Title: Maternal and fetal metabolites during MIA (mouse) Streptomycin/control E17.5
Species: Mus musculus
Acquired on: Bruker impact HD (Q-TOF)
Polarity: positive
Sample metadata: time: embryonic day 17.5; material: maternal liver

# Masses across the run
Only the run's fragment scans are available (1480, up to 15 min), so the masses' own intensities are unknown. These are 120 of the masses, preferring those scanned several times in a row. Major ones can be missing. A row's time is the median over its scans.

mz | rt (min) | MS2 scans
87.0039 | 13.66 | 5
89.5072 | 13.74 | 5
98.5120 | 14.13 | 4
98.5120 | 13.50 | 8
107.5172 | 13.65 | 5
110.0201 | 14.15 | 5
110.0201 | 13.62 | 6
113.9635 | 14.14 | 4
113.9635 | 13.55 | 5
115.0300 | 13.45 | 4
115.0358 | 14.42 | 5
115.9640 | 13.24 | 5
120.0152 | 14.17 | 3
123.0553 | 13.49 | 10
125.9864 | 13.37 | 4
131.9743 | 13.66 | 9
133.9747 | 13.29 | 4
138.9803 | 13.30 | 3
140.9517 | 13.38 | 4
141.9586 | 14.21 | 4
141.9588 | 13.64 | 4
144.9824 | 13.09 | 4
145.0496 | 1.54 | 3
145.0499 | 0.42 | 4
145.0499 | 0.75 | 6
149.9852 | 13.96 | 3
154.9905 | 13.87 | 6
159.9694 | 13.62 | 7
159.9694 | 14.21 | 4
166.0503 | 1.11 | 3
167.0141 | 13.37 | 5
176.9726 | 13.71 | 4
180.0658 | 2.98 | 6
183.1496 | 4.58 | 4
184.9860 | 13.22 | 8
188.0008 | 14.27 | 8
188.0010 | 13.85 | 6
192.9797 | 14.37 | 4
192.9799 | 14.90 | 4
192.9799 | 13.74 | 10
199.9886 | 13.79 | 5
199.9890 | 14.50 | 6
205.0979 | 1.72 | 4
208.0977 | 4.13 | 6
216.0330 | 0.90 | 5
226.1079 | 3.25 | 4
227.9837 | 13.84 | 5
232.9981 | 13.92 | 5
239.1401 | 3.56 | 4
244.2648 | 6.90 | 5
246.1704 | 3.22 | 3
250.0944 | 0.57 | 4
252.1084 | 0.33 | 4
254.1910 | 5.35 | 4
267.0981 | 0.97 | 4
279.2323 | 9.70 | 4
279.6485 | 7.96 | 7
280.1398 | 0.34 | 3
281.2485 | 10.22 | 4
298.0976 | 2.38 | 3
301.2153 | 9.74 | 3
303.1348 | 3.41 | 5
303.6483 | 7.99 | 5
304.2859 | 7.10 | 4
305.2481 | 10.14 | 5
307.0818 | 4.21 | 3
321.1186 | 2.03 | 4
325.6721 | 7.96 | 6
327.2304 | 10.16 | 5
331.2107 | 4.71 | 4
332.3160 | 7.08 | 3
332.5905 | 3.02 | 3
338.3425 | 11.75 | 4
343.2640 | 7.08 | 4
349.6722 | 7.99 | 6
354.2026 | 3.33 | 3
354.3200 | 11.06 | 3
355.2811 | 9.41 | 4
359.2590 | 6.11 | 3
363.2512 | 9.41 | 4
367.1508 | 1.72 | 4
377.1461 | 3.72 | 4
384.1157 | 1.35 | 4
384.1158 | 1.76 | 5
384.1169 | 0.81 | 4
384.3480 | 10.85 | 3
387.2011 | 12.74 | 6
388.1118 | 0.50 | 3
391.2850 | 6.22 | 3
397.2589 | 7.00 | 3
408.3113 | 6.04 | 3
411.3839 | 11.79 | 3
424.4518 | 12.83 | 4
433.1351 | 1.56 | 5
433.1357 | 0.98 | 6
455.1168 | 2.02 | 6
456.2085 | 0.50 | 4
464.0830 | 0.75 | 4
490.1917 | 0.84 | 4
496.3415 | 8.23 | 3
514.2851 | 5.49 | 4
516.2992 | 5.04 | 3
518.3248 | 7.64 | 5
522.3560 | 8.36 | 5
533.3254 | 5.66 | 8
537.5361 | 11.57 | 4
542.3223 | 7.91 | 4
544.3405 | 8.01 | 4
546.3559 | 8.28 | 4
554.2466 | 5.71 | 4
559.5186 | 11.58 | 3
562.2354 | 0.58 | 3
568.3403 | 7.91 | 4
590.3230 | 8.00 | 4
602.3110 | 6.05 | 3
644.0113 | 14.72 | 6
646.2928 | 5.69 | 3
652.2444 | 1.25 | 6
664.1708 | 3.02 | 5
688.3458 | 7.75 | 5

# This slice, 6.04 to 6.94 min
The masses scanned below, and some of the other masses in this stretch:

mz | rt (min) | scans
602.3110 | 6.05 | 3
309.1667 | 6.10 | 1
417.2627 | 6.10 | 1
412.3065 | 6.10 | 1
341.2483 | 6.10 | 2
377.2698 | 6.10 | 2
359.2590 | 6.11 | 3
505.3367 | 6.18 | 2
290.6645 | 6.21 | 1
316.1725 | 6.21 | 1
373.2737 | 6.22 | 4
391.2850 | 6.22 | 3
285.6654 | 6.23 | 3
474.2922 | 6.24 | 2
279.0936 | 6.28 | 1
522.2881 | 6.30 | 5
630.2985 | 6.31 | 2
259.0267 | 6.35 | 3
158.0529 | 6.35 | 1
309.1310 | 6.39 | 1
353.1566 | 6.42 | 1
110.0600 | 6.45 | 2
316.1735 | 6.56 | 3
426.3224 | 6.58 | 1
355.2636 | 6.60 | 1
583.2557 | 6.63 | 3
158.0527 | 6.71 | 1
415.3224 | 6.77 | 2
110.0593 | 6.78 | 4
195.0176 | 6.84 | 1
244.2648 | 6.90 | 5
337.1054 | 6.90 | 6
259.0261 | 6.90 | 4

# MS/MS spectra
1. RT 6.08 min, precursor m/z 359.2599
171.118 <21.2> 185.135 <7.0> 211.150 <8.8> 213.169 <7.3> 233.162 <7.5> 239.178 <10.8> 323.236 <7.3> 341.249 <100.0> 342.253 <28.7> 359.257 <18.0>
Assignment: C23H35O3+; most likely C23H34O3 as [M+H]+. No structure assigned. Confidence 0.79.
Assigned peaks: 359.257 = precursor; 341.249 = C23H33O2+ (loss of H2O); 323.236 = C23H31O+ (loss of 2 H2O); 239.178 = C18H23+ (loss of C5H12O3); 211.150 = C16H19+ (loss of C7H16O3); 171.118 = C13H15+ (loss of C10H20O3)

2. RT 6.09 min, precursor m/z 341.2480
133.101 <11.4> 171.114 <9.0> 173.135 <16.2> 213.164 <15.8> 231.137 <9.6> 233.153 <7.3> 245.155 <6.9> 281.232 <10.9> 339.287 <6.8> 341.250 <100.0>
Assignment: Best ion formula, uncertain: C23H33O2+.

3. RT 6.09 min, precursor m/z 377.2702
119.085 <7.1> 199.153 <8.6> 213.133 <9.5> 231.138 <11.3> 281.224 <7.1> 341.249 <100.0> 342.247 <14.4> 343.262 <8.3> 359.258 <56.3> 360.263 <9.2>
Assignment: Ion formula C23H37O4+; adduct and structure open. Confidence 1.00.
Assigned peaks: 359.258 = C23H35O3+ (loss of H2O); 341.249 = C23H33O2+ (loss of 2 H2O); 231.138 = C15H19O2+ (loss of C8H18O2); 119.085 = C9H11+

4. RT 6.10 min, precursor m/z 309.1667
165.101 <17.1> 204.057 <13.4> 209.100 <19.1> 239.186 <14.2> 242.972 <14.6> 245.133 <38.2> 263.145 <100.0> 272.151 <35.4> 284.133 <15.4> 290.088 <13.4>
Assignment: Formula: undetermined. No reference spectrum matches.

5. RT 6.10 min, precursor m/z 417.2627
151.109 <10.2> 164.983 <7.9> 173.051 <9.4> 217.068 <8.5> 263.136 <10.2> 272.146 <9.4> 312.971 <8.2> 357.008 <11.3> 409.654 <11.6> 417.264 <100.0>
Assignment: Ion formula C23H38NaO5+; adduct and structure open. This ion alone may not settle the call.

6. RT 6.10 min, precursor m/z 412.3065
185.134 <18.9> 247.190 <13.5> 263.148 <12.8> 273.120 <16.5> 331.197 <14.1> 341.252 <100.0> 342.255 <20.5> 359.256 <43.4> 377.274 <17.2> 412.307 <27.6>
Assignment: C23H42NO5+; most likely C23H38O5 as [M+NH4]+. No structure assigned. Some main peaks are unassigned, so the spectrum may be mixed.

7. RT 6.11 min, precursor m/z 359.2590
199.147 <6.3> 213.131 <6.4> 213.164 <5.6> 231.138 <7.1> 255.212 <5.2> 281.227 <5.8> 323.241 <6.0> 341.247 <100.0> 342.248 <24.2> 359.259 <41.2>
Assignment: Appears at about the same time as scan 6, and together they fit one molecule, C23H38O5, as [M+NH4]+ there and [M+H-2H2O]+ here. [M+H-2H2O]+ of C23H38O5; a weak lead is Norcholic acid, CC(CC(=O)O)C1CCC2C3C(O)CC4CC(O)CCC4(C)C3CC(O)C12C or something close to it. Confidence 0.55.
Structure candidates for C23H38O5 [M+H-2H2O]+, most likely first: 43% Norcholic acid, CC(CC(=O)O)C1CCC2C3C(O)CC4CC(O)CCC4(C)C3CC(O)C12C; 32% Noravicholic acid, CC(CC(=O)O)C1C(O)CC2C3C(O)CC4CC(O)CCC4(C)C3CCC21C; 25% other
Assigned peaks: 359.259 = precursor; 341.247 = C23H33O2+ (loss of H2O); 281.227 = C21H29+ (loss of C2H6O3); 255.212 = C19H27+ (loss of C4H8O3); 231.138 = C15H19O2+ (loss of C8H16O); 213.164 = C16H21+ (loss of C7H14O3)

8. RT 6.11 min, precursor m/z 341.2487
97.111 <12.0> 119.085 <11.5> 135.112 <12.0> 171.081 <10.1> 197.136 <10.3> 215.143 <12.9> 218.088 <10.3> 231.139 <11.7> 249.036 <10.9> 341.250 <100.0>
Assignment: Best ion formula, uncertain: C23H33O2+.

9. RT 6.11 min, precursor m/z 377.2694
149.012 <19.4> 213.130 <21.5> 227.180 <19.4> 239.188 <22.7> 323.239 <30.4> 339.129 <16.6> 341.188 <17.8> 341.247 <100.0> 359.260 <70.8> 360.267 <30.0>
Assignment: Comes out with scan 7, and the two masses fit one molecule, C23H38O5, as [M+H-2H2O]+ there and [M+H-H2O]+ here. So this ion is probably C23H37O4+.

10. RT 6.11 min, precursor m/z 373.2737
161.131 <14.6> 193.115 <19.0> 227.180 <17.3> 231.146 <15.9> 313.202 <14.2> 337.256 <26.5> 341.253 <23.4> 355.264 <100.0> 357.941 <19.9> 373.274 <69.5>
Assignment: Ion formula C24H37O3+; adduct and structure open. Some main peaks are unassigned, so the spectrum may be mixed.

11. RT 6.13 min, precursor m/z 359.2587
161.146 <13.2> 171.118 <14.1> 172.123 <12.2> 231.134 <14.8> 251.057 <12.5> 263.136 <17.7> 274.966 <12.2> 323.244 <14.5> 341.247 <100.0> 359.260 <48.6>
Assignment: Elutes with scan 6, and the two masses fit one molecule, C23H38O5, as [M+NH4]+ there and [M+H-2H2O]+ here. So this ion is probably C23H35O3+.

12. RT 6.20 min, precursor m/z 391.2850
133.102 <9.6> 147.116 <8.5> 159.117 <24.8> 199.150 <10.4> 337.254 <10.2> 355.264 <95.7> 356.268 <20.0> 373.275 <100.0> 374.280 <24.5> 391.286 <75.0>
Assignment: Ion formula C24H39O4+; adduct and structure open. Confidence 1.00. Likely class: Steroids and steroid derivatives.
Assigned peaks: 391.286 = precursor; 373.275 = C24H37O3+ (loss of H2O); 355.264 = C24H35O2+ (loss of 2 H2O); 337.254 = C24H33O+ (loss of 3 H2O); 199.150 = C15H19+ (loss of C9H20O4); 159.117 = C12H15+; 147.116 = C11H15+; 133.102 = C10H13+

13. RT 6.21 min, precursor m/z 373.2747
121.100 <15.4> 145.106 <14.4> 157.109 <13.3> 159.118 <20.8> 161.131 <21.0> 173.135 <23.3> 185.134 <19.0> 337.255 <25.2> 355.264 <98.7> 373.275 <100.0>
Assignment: Ion formula C24H37O3+; adduct and structure open. Confidence 1.00. Likely class: Steroids and steroid derivatives.
Assigned peaks: 373.275 = precursor; 355.264 = C24H35O2+ (loss of H2O); 337.255 = C24H33O+ (loss of 2 H2O); 185.134 = C14H17+ (loss of C10H20O3); 159.118 = C12H15+; 121.100 = C9H13+

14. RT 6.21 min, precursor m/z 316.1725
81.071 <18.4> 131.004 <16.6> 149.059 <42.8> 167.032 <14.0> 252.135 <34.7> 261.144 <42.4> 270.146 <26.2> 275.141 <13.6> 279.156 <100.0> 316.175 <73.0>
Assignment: Fragments with one fitting formula: 81.071 C6H9+. Formula: undetermined. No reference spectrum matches.

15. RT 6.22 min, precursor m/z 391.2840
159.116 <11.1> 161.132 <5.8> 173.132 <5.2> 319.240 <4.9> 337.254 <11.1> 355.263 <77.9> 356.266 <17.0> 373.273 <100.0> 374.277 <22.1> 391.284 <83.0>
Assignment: Ion formula C24H39O4+; adduct and structure open. Confidence 1.00. Likely class: Steroids and steroid derivatives.
Structure candidates, most likely first: 6% 3beta-Hydroxy-11-oxo-5beta-cholan-24-oic Acid, CC(CCC(=O)O)C1CCC2C3CCC4CC(O)CCC4(C)C3C(=O)CC12C as [M+H]+; 4% cholic acid, CC(CCC(=O)O)C1CCC2C3C(O)CC4CC(O)CCC4(C)C3CC(O)C12C as [M+H-H2O]+; 4% 3a,7k-chenodeoxy-cholic-acid, CC(CCC(=O)O)C1CCC2C3C(=O)CC4CC(O)CCC4(C)C3CCC12C as [M+H]+; 86% other
Assigned peaks: 391.284 = precursor; 373.273 = C24H37O3+ (loss of H2O); 355.263 = C24H35O2+ (loss of 2 H2O); 337.254 = C24H33O+ (loss of 3 H2O); 173.132 = C13H17+; 161.132 = C12H17+; 159.116 = C12H15+

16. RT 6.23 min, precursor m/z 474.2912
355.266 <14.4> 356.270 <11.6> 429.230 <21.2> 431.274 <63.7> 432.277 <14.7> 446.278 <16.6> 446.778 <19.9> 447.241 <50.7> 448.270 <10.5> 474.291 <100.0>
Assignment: Formula: undetermined. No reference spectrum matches.

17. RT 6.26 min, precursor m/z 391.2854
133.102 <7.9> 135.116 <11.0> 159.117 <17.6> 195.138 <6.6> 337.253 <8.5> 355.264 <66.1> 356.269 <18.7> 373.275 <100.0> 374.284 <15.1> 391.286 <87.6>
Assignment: Ion formula C24H39O4+; adduct and structure open. Confidence 1.00. Likely class: Steroids and steroid derivatives.
Structure candidates, most likely first: 6% 3beta-Hydroxy-11-oxo-5beta-cholan-24-oic Acid, CC(CCC(=O)O)C1CCC2C3CCC4CC(O)CCC4(C)C3C(=O)CC12C as [M+H]+; 4% cholic acid, CC(CCC(=O)O)C1CCC2C3C(O)CC4CC(O)CCC4(C)C3CC(O)C12C as [M+H-H2O]+; 4% 3a,7k-chenodeoxy-cholic-acid, CC(CCC(=O)O)C1CCC2C3C(=O)CC4CC(O)CCC4(C)C3CCC12C as [M+H]+; 86% other
Assigned peaks: 391.286 = precursor; 373.275 = C24H37O3+ (loss of H2O); 355.264 = C24H35O2+ (loss of 2 H2O); 337.253 = C24H33O+ (loss of 3 H2O); 195.138 = C12H19O2+ (loss of C12H20O2); 159.117 = C12H15+; 135.116 = C10H15+; 133.102 = C10H13+

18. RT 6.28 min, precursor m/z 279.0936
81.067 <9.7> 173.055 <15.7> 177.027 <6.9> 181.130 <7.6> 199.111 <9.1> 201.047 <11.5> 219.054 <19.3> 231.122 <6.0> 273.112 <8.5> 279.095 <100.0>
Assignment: Best ion formula, uncertain: C18H16OP+.

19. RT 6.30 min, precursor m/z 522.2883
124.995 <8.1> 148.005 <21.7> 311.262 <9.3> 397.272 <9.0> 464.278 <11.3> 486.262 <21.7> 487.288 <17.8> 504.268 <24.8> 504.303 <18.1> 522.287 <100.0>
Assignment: Best ion formula, uncertain: C26H45NNaO6S+.

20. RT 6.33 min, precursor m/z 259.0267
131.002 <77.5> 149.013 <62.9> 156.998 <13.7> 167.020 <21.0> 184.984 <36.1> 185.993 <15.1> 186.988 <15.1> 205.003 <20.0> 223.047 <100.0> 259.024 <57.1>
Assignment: Likely metal adduct ion. Confidence 0.63.

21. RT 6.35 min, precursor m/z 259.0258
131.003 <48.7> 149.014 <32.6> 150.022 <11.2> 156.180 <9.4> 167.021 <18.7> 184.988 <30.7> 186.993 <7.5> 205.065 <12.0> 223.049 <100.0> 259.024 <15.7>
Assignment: Likely metal adduct ion. Confidence 0.63.

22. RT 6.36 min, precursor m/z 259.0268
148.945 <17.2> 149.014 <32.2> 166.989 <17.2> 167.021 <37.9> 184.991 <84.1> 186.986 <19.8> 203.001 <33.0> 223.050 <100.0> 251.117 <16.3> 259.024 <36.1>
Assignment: Likely iron adduct ion: FeC9H15O5+. A better scan would help confirm this. Confidence 0.76.

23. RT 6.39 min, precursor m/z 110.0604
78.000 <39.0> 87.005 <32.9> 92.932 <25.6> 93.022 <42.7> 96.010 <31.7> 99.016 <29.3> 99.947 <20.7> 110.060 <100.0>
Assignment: Best ion formula, uncertain: C6H8NO+. Some main peaks are unassigned, so the spectrum may be mixed.

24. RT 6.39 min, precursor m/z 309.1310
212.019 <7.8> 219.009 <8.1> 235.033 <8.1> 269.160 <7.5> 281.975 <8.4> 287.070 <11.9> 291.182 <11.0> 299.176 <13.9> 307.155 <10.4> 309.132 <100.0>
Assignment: Best ion formula, uncertain: C14H22NaO6+. This ion alone may not settle the call.

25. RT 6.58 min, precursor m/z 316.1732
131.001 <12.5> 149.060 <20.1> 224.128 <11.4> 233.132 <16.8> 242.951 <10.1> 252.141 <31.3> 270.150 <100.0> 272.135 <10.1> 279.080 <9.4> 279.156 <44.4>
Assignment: Best ion formula, uncertain: C15H26NO6+. This spectrum alone may not be enough to confirm it. Some main peaks are unassigned, so the spectrum may be mixed.

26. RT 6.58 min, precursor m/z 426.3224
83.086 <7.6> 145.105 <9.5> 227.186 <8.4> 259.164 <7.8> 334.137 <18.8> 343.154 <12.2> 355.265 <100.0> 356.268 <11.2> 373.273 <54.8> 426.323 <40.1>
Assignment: Ion formula C24H44NO5+; adduct and structure open. Confidence 1.00. Likely class: Steroids and steroid derivatives.
Assigned peaks: 426.323 = precursor; 373.273 = C24H37O3+ (loss of 2 H2O + NH3); 355.265 = C24H35O2+; 83.086 = C6H11+

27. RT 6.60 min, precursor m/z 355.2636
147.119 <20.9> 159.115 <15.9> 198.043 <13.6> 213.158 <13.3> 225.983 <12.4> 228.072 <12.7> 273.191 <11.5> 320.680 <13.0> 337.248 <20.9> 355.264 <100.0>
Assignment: Best ion formula, uncertain: C24H35O2+. Some main peaks are unassigned, so the spectrum may be mixed.

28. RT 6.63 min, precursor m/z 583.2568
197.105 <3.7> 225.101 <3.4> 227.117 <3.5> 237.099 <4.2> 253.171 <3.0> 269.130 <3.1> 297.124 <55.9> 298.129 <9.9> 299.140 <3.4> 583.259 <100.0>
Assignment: C33H35N4O6+; most likely C33H34N4O6 as [M+H]+. No structure assigned. Confidence 0.86.
Assigned peaks: 583.259 = precursor; 299.140 = C17H19N2O3+; 297.124 = C17H17N2O3+; 269.130 = C16H17N2O2+; 253.171 = C17H21N2+; 237.099 = C10H13N4O3+; 227.117 = C14H15N2O+; 225.101 = C14H13N2O+

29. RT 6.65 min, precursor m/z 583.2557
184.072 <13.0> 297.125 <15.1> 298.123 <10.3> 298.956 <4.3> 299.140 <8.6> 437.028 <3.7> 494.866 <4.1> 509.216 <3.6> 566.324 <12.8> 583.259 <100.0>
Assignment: Formula: undetermined. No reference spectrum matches.

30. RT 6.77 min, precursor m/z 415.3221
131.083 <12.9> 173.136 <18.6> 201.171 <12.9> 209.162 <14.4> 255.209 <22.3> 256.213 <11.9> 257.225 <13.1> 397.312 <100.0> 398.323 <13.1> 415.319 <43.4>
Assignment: C27H43O3+; most likely C27H42O3 as [M+H]+. No structure assigned.

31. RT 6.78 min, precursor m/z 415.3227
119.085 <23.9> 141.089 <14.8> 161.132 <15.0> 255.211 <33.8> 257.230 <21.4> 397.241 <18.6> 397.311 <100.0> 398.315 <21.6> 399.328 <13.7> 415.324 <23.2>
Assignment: Ion formula C27H43O3+; adduct and structure open. Confidence 0.96.
Assigned peaks: 415.324 = precursor; 397.311 = C27H41O2+ (loss of H2O); 255.211 = C19H27+ (loss of C8H16O3); 161.132 = C12H17+; 119.085 = C9H11+

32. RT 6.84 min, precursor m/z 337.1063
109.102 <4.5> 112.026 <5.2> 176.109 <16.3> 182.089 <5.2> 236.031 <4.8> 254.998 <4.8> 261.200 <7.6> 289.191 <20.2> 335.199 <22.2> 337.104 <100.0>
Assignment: Fragments with one fitting formula: 109.102 C8H13+. Formula: undetermined. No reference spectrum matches.

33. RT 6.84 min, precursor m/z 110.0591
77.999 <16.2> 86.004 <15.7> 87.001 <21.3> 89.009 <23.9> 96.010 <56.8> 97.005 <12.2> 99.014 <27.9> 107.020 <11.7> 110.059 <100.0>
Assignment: Best ion formula, uncertain: C6H8NO+. Some main peaks are unassigned, so the spectrum may be mixed.

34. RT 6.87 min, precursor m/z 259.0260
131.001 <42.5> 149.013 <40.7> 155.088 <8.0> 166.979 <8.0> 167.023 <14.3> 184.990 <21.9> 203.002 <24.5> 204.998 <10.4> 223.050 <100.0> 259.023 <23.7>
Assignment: Likely metal adduct ion. Confidence 0.63.

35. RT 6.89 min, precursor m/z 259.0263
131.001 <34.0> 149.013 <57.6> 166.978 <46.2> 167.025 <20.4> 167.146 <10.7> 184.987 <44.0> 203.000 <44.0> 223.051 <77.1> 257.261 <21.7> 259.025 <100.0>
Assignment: Likely iron adduct ion: FeC9H15O5+. Confidence 0.80.

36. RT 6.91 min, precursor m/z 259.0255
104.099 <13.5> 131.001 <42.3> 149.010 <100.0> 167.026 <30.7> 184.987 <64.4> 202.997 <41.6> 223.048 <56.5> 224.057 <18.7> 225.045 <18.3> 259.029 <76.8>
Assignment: Likely metal adduct ion. Confidence 0.63.

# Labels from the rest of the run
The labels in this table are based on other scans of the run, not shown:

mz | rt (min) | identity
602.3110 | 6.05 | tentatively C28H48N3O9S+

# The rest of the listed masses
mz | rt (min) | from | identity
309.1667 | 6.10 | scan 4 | no label
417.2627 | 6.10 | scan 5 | probably C23H38NaO5+
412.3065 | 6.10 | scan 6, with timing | probably [M+NH4]+ of the molecule that gives 359.2590 (tentatively Norcholic acid or an isomer)
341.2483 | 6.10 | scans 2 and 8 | tentatively C23H33O2+
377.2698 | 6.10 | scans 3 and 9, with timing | probably [M+H-H2O]+ of the molecule that gives 359.2590 (tentatively Norcholic acid or an isomer)
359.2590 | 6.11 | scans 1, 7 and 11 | tentatively Norcholic acid or an isomer, C23H38O5 [M+H-2H2O]+
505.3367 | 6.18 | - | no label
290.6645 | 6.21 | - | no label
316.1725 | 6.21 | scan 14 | no label
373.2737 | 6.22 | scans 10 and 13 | probably C24H37O3+ (the spectrum may be mixed)
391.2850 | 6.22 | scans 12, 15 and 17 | C24H39O4+
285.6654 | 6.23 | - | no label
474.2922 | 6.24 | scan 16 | no label
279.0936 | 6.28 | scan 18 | tentatively C18H16OP+
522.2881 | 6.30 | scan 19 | tentatively C26H45NNaO6S+
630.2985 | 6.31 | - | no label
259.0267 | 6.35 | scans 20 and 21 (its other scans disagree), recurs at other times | probably a metal adduct ion (perhaps background, or a peak's tail)
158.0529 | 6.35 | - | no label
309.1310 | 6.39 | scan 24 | tentatively C14H22NaO6+
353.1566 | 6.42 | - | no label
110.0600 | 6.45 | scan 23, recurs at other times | tentatively C6H8NO+ (the spectrum may be mixed) (perhaps background, or a peak's tail)
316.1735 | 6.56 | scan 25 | tentatively C15H26NO6+ (the spectrum may be mixed)
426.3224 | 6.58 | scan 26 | C24H44NO5+
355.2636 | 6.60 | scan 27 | tentatively C24H35O2+ (the spectrum may be mixed)
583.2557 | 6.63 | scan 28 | probably C33H34N4O6 [M+H]+
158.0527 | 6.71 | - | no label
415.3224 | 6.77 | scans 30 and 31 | probably C27H42O3 [M+H]+
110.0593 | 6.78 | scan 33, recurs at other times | tentatively C6H8NO+ (the spectrum may be mixed) (perhaps background, or a peak's tail)
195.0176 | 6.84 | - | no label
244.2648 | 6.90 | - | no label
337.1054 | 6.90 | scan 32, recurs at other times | no label (perhaps background, or a peak's tail)
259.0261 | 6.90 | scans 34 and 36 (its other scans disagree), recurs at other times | probably a metal adduct ion (perhaps background, or a peak's tail)

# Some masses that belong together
- At 6.11 min, 3 masses probably come from one molecule, tentatively Norcholic acid or an isomer (C23H38O5): 359.2590 [M+H-2H2O]+, 412.3065 [M+NH4]+ and 377.2698 [M+H-H2O]+.